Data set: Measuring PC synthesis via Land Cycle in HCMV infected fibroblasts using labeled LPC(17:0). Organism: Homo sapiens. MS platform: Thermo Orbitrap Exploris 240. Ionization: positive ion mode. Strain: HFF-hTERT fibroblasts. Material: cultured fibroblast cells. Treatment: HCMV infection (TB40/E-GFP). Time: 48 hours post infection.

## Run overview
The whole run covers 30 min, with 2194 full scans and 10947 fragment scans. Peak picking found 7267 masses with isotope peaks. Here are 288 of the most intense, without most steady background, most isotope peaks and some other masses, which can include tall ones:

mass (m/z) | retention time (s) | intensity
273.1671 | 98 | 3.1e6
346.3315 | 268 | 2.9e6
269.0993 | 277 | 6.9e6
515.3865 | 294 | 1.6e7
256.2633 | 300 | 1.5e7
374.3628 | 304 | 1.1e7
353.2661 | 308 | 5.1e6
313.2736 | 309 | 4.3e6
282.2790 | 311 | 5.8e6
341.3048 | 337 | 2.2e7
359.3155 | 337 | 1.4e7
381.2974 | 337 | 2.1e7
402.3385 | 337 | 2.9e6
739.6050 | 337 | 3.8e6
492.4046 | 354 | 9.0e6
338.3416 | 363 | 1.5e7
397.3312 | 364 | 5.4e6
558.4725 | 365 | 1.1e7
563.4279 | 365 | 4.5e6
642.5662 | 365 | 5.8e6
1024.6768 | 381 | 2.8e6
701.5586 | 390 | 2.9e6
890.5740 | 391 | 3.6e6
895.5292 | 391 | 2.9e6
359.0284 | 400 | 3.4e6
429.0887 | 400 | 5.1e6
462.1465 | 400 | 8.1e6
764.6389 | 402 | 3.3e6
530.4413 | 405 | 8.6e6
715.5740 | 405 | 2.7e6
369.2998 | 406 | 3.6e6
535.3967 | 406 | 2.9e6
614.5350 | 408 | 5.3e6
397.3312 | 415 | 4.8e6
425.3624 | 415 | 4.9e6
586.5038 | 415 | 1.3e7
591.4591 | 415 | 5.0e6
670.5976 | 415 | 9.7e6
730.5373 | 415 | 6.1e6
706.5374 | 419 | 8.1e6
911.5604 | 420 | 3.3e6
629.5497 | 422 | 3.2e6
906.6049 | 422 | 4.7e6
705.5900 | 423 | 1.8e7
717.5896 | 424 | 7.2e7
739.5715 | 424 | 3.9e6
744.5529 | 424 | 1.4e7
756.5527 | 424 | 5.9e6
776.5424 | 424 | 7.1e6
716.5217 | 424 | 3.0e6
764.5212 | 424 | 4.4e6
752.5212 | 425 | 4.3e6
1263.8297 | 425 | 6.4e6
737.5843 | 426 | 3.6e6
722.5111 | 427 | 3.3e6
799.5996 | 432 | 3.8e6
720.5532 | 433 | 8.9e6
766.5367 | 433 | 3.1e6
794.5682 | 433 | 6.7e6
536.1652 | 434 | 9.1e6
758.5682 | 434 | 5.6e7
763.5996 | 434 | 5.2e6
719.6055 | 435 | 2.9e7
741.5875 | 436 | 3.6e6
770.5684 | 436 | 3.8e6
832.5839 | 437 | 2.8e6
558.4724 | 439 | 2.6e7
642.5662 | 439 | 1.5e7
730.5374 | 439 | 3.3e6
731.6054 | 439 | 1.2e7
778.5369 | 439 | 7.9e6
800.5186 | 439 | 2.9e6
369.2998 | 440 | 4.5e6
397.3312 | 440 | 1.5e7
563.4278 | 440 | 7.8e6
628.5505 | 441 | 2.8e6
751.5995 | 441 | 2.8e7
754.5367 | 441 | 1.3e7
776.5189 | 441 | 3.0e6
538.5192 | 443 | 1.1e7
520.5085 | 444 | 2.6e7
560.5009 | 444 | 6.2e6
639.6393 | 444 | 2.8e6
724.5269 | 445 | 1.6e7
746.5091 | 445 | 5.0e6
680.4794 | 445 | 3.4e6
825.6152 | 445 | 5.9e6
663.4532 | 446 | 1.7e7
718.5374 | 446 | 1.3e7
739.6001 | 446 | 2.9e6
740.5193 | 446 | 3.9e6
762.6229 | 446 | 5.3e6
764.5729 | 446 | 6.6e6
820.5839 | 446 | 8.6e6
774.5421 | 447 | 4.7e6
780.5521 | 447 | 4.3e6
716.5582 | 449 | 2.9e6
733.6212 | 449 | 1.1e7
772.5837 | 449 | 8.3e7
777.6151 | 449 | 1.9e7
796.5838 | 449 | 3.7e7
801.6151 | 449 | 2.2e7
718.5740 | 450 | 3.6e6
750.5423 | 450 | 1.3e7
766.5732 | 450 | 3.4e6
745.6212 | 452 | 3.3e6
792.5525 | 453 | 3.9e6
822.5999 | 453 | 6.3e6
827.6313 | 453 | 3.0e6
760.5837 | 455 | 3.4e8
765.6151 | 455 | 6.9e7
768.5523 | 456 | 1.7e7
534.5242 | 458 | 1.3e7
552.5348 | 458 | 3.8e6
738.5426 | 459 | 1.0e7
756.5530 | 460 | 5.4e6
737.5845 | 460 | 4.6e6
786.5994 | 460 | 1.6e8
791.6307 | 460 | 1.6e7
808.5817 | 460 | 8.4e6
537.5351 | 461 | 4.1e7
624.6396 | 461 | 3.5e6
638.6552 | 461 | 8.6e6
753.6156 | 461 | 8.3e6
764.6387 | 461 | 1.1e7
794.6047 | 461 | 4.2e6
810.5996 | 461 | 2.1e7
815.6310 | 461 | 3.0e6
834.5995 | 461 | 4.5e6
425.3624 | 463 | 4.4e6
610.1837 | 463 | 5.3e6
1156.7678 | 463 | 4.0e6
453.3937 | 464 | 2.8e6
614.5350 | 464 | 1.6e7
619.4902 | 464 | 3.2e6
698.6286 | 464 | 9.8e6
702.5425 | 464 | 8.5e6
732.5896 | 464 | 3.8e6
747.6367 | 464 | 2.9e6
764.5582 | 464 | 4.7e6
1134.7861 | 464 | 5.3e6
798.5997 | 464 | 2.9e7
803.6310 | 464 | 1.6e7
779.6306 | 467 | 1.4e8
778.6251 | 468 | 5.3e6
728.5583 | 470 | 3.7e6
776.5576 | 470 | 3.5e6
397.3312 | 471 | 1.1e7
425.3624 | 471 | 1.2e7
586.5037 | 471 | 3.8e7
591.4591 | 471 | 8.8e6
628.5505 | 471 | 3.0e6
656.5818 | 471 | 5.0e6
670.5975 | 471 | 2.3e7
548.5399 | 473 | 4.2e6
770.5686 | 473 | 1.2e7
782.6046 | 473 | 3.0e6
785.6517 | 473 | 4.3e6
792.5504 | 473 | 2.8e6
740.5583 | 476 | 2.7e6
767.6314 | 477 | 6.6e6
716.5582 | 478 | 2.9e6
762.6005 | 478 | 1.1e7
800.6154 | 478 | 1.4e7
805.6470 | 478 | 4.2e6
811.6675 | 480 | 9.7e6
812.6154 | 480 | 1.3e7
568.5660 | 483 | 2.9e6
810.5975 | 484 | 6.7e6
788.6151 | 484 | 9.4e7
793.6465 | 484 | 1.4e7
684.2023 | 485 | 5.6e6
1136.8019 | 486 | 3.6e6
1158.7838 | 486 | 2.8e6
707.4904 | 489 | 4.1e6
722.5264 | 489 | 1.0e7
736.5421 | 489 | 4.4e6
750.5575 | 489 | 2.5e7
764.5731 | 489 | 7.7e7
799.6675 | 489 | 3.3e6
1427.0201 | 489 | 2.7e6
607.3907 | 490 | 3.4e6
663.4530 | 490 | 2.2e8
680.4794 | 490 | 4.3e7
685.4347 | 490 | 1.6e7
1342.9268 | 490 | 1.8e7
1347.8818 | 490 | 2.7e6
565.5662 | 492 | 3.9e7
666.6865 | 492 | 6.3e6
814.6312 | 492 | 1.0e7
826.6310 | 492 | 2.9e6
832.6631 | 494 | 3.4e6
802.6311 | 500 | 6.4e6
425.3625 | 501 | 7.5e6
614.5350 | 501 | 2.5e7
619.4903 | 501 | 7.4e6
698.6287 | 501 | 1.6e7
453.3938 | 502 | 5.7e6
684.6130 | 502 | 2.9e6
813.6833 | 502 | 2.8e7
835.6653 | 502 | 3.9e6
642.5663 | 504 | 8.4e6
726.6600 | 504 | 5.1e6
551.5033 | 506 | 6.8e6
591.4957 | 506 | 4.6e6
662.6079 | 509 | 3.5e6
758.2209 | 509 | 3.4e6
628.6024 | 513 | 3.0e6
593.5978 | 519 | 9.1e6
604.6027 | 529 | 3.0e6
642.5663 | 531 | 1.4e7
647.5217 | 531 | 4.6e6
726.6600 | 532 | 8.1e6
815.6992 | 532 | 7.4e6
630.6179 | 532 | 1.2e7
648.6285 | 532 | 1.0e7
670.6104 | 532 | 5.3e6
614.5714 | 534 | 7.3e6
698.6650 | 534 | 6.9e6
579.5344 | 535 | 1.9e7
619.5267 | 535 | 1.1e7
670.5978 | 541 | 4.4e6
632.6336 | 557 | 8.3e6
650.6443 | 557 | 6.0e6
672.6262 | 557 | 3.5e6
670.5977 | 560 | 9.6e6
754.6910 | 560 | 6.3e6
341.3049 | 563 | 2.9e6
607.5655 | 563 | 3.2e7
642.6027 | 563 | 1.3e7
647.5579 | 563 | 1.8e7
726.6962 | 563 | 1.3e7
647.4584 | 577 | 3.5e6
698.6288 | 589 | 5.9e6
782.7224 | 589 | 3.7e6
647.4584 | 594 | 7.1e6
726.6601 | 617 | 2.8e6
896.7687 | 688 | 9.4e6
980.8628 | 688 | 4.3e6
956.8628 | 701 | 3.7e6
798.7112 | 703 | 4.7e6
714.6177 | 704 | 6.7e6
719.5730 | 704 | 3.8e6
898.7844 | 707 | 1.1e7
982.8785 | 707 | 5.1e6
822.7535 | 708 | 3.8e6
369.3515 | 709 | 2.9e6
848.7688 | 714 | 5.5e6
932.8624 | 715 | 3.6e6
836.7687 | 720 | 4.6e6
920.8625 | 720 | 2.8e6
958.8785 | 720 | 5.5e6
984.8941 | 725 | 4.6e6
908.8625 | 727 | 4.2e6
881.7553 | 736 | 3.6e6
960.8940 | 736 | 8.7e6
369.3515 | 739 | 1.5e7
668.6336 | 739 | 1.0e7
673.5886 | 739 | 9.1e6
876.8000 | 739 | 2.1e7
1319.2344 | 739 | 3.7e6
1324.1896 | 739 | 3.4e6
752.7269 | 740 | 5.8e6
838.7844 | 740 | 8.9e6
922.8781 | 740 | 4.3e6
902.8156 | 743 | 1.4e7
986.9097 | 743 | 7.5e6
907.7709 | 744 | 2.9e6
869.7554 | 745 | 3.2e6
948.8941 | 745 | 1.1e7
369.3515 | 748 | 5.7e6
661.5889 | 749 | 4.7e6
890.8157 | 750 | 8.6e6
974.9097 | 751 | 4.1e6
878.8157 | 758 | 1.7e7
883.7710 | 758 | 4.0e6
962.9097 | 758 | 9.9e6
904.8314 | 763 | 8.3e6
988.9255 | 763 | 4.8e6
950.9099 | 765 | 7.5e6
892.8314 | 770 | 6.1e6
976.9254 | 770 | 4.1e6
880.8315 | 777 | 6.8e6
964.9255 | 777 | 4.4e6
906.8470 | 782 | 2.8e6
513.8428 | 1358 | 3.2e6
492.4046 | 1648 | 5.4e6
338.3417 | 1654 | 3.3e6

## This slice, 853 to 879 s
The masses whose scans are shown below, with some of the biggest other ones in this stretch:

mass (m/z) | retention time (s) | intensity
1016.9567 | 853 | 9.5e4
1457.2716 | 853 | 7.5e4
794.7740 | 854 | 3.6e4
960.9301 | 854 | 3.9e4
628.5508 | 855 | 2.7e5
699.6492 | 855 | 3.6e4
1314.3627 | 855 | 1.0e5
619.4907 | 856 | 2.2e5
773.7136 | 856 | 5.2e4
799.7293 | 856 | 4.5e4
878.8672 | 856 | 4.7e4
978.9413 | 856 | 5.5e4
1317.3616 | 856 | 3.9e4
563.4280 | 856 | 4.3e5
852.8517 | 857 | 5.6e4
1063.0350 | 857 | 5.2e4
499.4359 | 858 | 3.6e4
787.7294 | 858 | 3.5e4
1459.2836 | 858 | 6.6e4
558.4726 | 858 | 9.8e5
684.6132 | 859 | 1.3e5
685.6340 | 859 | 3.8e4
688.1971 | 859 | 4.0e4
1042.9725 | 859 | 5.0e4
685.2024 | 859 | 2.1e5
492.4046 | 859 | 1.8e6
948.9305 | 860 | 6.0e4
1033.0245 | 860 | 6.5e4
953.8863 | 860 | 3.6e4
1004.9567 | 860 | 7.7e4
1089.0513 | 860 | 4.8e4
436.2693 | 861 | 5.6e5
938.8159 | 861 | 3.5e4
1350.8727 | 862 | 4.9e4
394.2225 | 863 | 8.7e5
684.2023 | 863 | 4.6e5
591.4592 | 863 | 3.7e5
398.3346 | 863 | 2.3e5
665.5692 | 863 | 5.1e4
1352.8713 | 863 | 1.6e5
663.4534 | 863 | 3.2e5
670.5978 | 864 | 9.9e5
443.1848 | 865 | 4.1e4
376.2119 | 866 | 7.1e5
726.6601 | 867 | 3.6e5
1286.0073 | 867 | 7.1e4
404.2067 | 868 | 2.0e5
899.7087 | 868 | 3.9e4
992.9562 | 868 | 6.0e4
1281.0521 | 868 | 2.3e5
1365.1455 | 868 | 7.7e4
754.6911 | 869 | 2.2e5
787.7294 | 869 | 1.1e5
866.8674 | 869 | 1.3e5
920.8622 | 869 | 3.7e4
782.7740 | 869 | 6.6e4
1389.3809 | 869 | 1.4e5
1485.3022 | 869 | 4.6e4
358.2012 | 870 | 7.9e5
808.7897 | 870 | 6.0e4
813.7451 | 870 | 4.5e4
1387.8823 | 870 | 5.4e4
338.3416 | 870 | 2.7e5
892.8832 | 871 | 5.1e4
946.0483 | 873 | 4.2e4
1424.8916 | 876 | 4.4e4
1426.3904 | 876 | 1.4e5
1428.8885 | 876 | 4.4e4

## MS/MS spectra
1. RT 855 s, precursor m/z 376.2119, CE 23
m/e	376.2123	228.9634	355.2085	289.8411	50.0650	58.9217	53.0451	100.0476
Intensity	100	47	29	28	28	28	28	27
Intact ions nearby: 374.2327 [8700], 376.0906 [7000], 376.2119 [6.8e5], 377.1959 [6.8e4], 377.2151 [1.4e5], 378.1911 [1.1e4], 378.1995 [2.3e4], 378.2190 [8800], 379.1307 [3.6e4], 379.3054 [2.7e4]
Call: Tentative composition C21H30NO5+. A better scan would help confirm this. Much of the strong signal is not assigned to this ion.

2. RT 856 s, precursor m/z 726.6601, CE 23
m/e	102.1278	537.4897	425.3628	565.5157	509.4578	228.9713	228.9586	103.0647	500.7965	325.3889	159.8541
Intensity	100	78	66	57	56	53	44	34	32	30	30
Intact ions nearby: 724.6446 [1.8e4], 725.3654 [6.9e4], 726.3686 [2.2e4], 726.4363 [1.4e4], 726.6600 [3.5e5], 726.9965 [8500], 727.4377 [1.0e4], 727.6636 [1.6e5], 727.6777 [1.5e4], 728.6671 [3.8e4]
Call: Ion formula C44H88NO6+; adduct and structure open. A better scan would help confirm this.

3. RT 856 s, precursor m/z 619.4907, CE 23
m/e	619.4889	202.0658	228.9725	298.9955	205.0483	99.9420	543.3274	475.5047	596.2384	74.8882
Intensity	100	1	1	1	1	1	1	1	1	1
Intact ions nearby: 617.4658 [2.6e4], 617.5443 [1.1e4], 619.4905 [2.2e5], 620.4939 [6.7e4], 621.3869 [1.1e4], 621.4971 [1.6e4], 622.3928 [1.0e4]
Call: Ion formula C36H68NaO6+; adduct and structure open. This ion alone may not settle the call.

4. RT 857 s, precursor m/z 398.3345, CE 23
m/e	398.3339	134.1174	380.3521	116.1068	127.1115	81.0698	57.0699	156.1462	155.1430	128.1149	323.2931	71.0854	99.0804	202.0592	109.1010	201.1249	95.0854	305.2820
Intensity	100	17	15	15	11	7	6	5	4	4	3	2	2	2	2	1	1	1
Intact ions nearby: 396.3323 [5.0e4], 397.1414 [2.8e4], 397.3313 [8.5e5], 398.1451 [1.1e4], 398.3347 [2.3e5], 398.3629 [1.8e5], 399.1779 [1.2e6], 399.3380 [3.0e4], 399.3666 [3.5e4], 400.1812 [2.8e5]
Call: Ion formula C24H45O4+; adduct and structure open. The selected precursor is its M+1 isotope peak.

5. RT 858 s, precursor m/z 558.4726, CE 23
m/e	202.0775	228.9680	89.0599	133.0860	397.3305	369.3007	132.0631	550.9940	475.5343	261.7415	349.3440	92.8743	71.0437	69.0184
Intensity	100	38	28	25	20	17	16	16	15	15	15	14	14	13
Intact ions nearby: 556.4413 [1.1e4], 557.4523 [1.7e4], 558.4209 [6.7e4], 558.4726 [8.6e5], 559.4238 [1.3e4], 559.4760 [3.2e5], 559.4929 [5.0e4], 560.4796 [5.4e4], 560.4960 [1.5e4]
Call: Ion formula C32H64NO6+; adduct and structure open. A better scan would help confirm this.

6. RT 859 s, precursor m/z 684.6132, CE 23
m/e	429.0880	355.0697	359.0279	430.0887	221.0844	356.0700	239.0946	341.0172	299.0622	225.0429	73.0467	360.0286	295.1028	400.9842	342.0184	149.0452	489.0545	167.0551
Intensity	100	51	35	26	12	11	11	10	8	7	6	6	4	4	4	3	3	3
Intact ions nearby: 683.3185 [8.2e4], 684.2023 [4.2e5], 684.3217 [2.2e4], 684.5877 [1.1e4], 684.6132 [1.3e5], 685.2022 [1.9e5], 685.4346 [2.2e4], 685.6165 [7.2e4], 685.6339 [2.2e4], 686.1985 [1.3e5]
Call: Likely siloxane background ion. The spectrum may be mixed.

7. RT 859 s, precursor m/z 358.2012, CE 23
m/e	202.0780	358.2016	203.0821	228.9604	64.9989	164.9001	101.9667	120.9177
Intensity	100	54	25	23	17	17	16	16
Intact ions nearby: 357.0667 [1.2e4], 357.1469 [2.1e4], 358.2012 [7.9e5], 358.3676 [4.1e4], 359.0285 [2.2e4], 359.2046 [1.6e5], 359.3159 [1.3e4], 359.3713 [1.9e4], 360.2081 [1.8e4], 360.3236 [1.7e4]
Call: Tentative composition C21H28NO4+. A better scan would help confirm this.

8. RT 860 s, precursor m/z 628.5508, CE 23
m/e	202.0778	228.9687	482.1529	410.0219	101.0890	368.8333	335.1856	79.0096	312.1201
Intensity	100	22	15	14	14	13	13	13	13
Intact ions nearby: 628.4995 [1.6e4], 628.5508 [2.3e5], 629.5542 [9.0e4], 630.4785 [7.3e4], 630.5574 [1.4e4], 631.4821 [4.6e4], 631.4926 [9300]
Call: Tentative composition C37H74NO6+. A better scan would help confirm this.

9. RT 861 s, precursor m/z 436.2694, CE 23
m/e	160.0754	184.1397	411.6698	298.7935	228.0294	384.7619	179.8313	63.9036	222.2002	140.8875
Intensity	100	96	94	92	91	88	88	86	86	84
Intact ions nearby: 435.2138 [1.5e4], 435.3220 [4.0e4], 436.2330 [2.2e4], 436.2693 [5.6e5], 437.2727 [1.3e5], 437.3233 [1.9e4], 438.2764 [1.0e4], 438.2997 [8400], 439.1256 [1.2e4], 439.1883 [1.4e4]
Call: Tentative composition C24H38NO6+. A better scan would help confirm this. Much of the strong signal is not assigned to this ion.

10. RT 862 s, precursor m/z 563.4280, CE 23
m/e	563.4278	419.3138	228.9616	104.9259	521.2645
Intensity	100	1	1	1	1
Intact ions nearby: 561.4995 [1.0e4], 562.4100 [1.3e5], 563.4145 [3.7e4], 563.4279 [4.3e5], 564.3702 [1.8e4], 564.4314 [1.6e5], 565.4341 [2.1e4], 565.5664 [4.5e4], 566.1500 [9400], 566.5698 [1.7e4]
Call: Tentative composition C32H60NaO6+.

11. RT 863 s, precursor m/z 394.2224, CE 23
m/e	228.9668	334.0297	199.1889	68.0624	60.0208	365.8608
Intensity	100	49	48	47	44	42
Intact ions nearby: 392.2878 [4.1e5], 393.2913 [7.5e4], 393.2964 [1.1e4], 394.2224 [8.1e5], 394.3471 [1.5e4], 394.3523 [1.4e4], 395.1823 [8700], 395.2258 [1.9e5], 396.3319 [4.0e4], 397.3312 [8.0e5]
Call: Tentative composition C21H32NO6+. A better scan would help confirm this.

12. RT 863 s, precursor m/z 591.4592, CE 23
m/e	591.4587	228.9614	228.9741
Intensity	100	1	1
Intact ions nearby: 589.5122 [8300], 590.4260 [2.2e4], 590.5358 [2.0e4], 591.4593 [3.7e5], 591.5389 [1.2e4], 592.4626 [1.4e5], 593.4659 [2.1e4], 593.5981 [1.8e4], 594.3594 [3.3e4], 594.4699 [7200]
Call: Tentative composition C34H64NaO6+. A better scan would help confirm this.

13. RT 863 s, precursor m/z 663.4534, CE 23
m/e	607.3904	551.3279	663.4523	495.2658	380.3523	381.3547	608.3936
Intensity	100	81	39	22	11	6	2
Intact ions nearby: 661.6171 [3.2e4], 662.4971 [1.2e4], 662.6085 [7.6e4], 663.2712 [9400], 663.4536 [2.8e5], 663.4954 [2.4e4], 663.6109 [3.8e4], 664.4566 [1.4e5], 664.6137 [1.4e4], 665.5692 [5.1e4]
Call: Likely Tris(2,4-di-tert-butylphenyl)phosphate, CC(C)(C)c1ccc(OP(=O)(Oc2ccc(C(C)(C)C)cc2C(C)(C)C)Oc2ccc(C(C)(C)C)cc2C(C)(C)C)c(C(C)(C)C)c1 (C42H63O4P, [M+H]+).
Fragment ions: 495.2658 C30H40O4P+ loss of C12H24 | 551.3279 C34H48O4P+ loss of C8H16 | 607.3904 C38H56O4P+ loss of C4H8 | 663.4523 C42H64O4P+ precursor
Candidates for C42H63O4P [M+H]+, with the chance of each: Tris(2,4-di-tert-butylphenyl)phosphate, CC(C)(C)c1ccc(OP(=O)(Oc2ccc(C(C)(C)C)cc2C(C)(C)C)Oc2ccc(C(C)(C)C)cc2C(C)(C)C)c(C(C)(C)C)c1 78% | other 22%

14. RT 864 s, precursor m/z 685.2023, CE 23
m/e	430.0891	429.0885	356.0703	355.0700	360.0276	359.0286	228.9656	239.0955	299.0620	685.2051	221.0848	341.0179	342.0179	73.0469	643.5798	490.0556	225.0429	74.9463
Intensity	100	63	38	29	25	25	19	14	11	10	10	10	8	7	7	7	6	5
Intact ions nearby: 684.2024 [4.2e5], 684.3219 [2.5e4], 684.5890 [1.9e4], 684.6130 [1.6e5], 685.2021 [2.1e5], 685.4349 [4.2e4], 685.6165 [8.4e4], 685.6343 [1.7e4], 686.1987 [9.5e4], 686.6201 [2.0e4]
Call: Likely siloxane background ion. The spectrum may be mixed.

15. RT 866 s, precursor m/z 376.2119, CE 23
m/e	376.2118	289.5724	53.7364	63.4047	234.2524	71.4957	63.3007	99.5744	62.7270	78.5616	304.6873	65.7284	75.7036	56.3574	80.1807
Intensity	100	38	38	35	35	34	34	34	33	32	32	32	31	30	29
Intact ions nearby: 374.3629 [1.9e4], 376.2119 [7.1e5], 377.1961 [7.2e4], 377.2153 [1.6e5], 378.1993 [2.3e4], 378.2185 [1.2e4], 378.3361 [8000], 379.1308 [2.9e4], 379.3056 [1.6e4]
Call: Tentative composition C21H30NO5+. A better scan would help confirm this. Much of the strong signal is not assigned to this ion.

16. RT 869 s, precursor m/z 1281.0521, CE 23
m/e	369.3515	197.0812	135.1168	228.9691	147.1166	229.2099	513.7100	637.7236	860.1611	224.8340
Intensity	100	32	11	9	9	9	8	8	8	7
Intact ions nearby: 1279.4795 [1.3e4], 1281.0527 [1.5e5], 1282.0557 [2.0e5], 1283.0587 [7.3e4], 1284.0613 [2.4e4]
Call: No annotation.

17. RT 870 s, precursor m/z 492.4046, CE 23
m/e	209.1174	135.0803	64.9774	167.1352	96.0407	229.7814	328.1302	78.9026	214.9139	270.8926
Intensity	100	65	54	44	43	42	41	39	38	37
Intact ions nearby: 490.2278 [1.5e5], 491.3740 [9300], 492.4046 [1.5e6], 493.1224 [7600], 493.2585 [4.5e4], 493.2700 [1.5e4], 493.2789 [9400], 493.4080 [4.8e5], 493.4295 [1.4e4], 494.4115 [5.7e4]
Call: Tentative composition C30H54NO4+. Much of the strong signal is not assigned to this ion.

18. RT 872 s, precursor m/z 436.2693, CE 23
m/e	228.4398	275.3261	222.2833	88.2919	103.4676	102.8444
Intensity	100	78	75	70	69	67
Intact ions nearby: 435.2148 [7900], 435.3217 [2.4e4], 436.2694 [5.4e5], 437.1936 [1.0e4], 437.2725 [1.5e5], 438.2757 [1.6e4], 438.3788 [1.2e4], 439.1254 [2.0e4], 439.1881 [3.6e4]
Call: Tentative composition C24H38NO6+. A better scan would help confirm this. Much of the strong signal is not assigned to this ion.

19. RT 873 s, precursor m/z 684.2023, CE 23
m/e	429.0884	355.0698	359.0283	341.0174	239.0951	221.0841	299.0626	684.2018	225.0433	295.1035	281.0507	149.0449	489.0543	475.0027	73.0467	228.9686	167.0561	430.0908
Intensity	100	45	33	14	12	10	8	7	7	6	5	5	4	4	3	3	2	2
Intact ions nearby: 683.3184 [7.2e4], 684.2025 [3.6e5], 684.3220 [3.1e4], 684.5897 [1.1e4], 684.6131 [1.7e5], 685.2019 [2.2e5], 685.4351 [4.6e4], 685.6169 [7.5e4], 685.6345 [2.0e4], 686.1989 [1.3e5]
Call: Likely siloxane background ion.

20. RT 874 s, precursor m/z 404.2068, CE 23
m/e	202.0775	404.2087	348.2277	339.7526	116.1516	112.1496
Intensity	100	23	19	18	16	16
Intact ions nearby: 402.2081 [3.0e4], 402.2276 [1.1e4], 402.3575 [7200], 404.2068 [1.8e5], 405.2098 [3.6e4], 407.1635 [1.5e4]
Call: Tentative composition C22H30NO6+. A better scan would help confirm this.
Fragment ions: 202.0775 C16H10+• | 404.2087 C22H30NO6+ precursor

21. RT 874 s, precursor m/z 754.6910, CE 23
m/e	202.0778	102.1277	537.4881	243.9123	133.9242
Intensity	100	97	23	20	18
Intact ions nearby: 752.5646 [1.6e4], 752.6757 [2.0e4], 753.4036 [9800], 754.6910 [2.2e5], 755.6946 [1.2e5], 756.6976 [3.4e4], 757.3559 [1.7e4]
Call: Ion formula C46H92NO6+; adduct and structure open.

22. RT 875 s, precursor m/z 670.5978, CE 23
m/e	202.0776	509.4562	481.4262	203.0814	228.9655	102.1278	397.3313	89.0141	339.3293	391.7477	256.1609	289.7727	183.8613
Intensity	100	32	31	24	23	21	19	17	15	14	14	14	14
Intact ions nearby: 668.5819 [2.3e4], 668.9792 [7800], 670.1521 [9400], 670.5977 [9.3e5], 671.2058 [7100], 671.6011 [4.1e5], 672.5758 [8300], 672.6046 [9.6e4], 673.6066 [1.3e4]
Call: Ion formula C40H80NO6+; adduct and structure open. A better scan would help confirm this.

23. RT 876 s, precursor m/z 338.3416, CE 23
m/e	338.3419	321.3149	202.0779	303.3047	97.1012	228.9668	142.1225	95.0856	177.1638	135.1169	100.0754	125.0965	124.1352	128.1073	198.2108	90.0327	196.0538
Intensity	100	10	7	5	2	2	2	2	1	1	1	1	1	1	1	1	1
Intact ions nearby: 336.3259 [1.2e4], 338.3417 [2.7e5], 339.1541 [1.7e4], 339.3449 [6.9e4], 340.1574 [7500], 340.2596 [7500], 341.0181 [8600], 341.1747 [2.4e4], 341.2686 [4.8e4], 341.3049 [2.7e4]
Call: A weak lead: FA 22:1 amide, C22H43NO, [M+H]+.
Fragment ions: 95.0856 C7H11+ | 97.1012 C7H13+ | 100.0754 C5H10NO+ | 125.0965 C8H13O+ | 128.1073 C7H14NO+ | 135.1169 C10H15+ | 142.1225 C8H16NO+ loss of C14H28 | 177.1638 C13H21+ | 303.3047 C22H39+ loss of H2O + NH3 | 321.3149 C22H41O+ loss of NH3 | 338.3419 C22H44NO+ precursor

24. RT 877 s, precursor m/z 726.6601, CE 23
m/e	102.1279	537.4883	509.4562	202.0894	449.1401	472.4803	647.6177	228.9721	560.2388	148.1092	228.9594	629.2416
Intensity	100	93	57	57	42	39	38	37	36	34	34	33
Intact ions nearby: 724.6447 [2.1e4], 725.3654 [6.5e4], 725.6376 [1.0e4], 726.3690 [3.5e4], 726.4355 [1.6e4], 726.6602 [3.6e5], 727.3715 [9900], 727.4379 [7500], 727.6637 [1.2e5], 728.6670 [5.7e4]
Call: Tentative composition C44H88NO6+.

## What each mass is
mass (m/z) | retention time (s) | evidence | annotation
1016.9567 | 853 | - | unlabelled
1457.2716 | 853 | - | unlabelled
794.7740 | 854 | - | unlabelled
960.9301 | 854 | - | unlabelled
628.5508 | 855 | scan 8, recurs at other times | tentatively C37H74NO6+ (perhaps background, or a peak's tail)
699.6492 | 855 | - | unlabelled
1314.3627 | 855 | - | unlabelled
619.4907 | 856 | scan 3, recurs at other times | probably C36H68NaO6+ (perhaps background, or a peak's tail)
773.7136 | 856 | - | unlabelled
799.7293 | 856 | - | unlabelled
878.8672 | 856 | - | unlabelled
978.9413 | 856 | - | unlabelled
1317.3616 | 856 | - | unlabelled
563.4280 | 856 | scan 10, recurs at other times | tentatively C32H60NaO6+ (perhaps background, or a peak's tail)
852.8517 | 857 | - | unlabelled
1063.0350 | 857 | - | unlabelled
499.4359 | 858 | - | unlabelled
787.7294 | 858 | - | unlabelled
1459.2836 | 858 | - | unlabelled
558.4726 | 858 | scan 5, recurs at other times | probably C32H64NO6+ (perhaps background, or a peak's tail)
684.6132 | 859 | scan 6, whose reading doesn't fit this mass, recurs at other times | unlabelled (perhaps background, or a peak's tail)
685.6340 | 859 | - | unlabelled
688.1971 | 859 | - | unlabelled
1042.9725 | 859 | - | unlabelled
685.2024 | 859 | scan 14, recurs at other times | probably a siloxane background ion (perhaps background, or a peak's tail)
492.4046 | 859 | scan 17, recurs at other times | tentatively C30H54NO4+ (the spectrum may be mixed) (perhaps background, or a peak's tail)
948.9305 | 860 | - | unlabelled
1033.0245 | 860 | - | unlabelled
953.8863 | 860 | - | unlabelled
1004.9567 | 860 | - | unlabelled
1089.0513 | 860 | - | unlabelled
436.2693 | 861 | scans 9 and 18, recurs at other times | tentatively C24H38NO6+ (the spectrum may be mixed) (perhaps background, or a peak's tail)
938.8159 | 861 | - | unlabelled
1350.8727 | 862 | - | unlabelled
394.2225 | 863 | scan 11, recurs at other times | tentatively C21H32NO6+ (perhaps background, or a peak's tail)
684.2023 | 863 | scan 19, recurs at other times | probably a siloxane background ion (perhaps background, or a peak's tail)
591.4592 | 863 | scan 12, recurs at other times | tentatively C34H64NaO6+ (perhaps background, or a peak's tail)
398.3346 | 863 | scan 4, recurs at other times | perhaps an isotope peak of C24H45O4+ (perhaps background, or a peak's tail)
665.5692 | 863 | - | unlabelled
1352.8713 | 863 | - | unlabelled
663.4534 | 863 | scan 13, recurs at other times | likely Tris(2,4-di-tert-butylphenyl)phosphate, C42H63O4P [M+H]+, usually a lab contaminant (perhaps background, or a peak's tail)
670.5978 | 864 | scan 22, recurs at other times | probably C40H80NO6+ (perhaps background, or a peak's tail)
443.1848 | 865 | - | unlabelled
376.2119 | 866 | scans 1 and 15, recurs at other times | tentatively C21H30NO5+ (the spectrum may be mixed) (perhaps background, or a peak's tail)
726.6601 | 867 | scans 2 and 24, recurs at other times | probably C44H88NO6+ (perhaps background, or a peak's tail)
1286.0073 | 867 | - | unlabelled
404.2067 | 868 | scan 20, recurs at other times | tentatively C22H30NO6+ (perhaps background, or a peak's tail)
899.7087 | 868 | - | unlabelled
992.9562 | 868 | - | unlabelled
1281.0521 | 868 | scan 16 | unlabelled
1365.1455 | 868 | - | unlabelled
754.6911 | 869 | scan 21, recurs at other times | probably C46H92NO6+ (perhaps background, or a peak's tail)
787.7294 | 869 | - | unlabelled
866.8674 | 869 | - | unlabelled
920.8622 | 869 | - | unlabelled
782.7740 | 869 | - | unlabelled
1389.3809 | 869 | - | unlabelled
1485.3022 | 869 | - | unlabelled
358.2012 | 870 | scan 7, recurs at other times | tentatively C21H28NO4+ (perhaps background, or a peak's tail)
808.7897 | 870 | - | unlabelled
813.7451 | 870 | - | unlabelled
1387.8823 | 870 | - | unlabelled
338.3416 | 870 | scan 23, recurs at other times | tentatively FA 22:1 amide, C22H43NO [M+H]+, usually a lab contaminant (perhaps background, or a peak's tail)
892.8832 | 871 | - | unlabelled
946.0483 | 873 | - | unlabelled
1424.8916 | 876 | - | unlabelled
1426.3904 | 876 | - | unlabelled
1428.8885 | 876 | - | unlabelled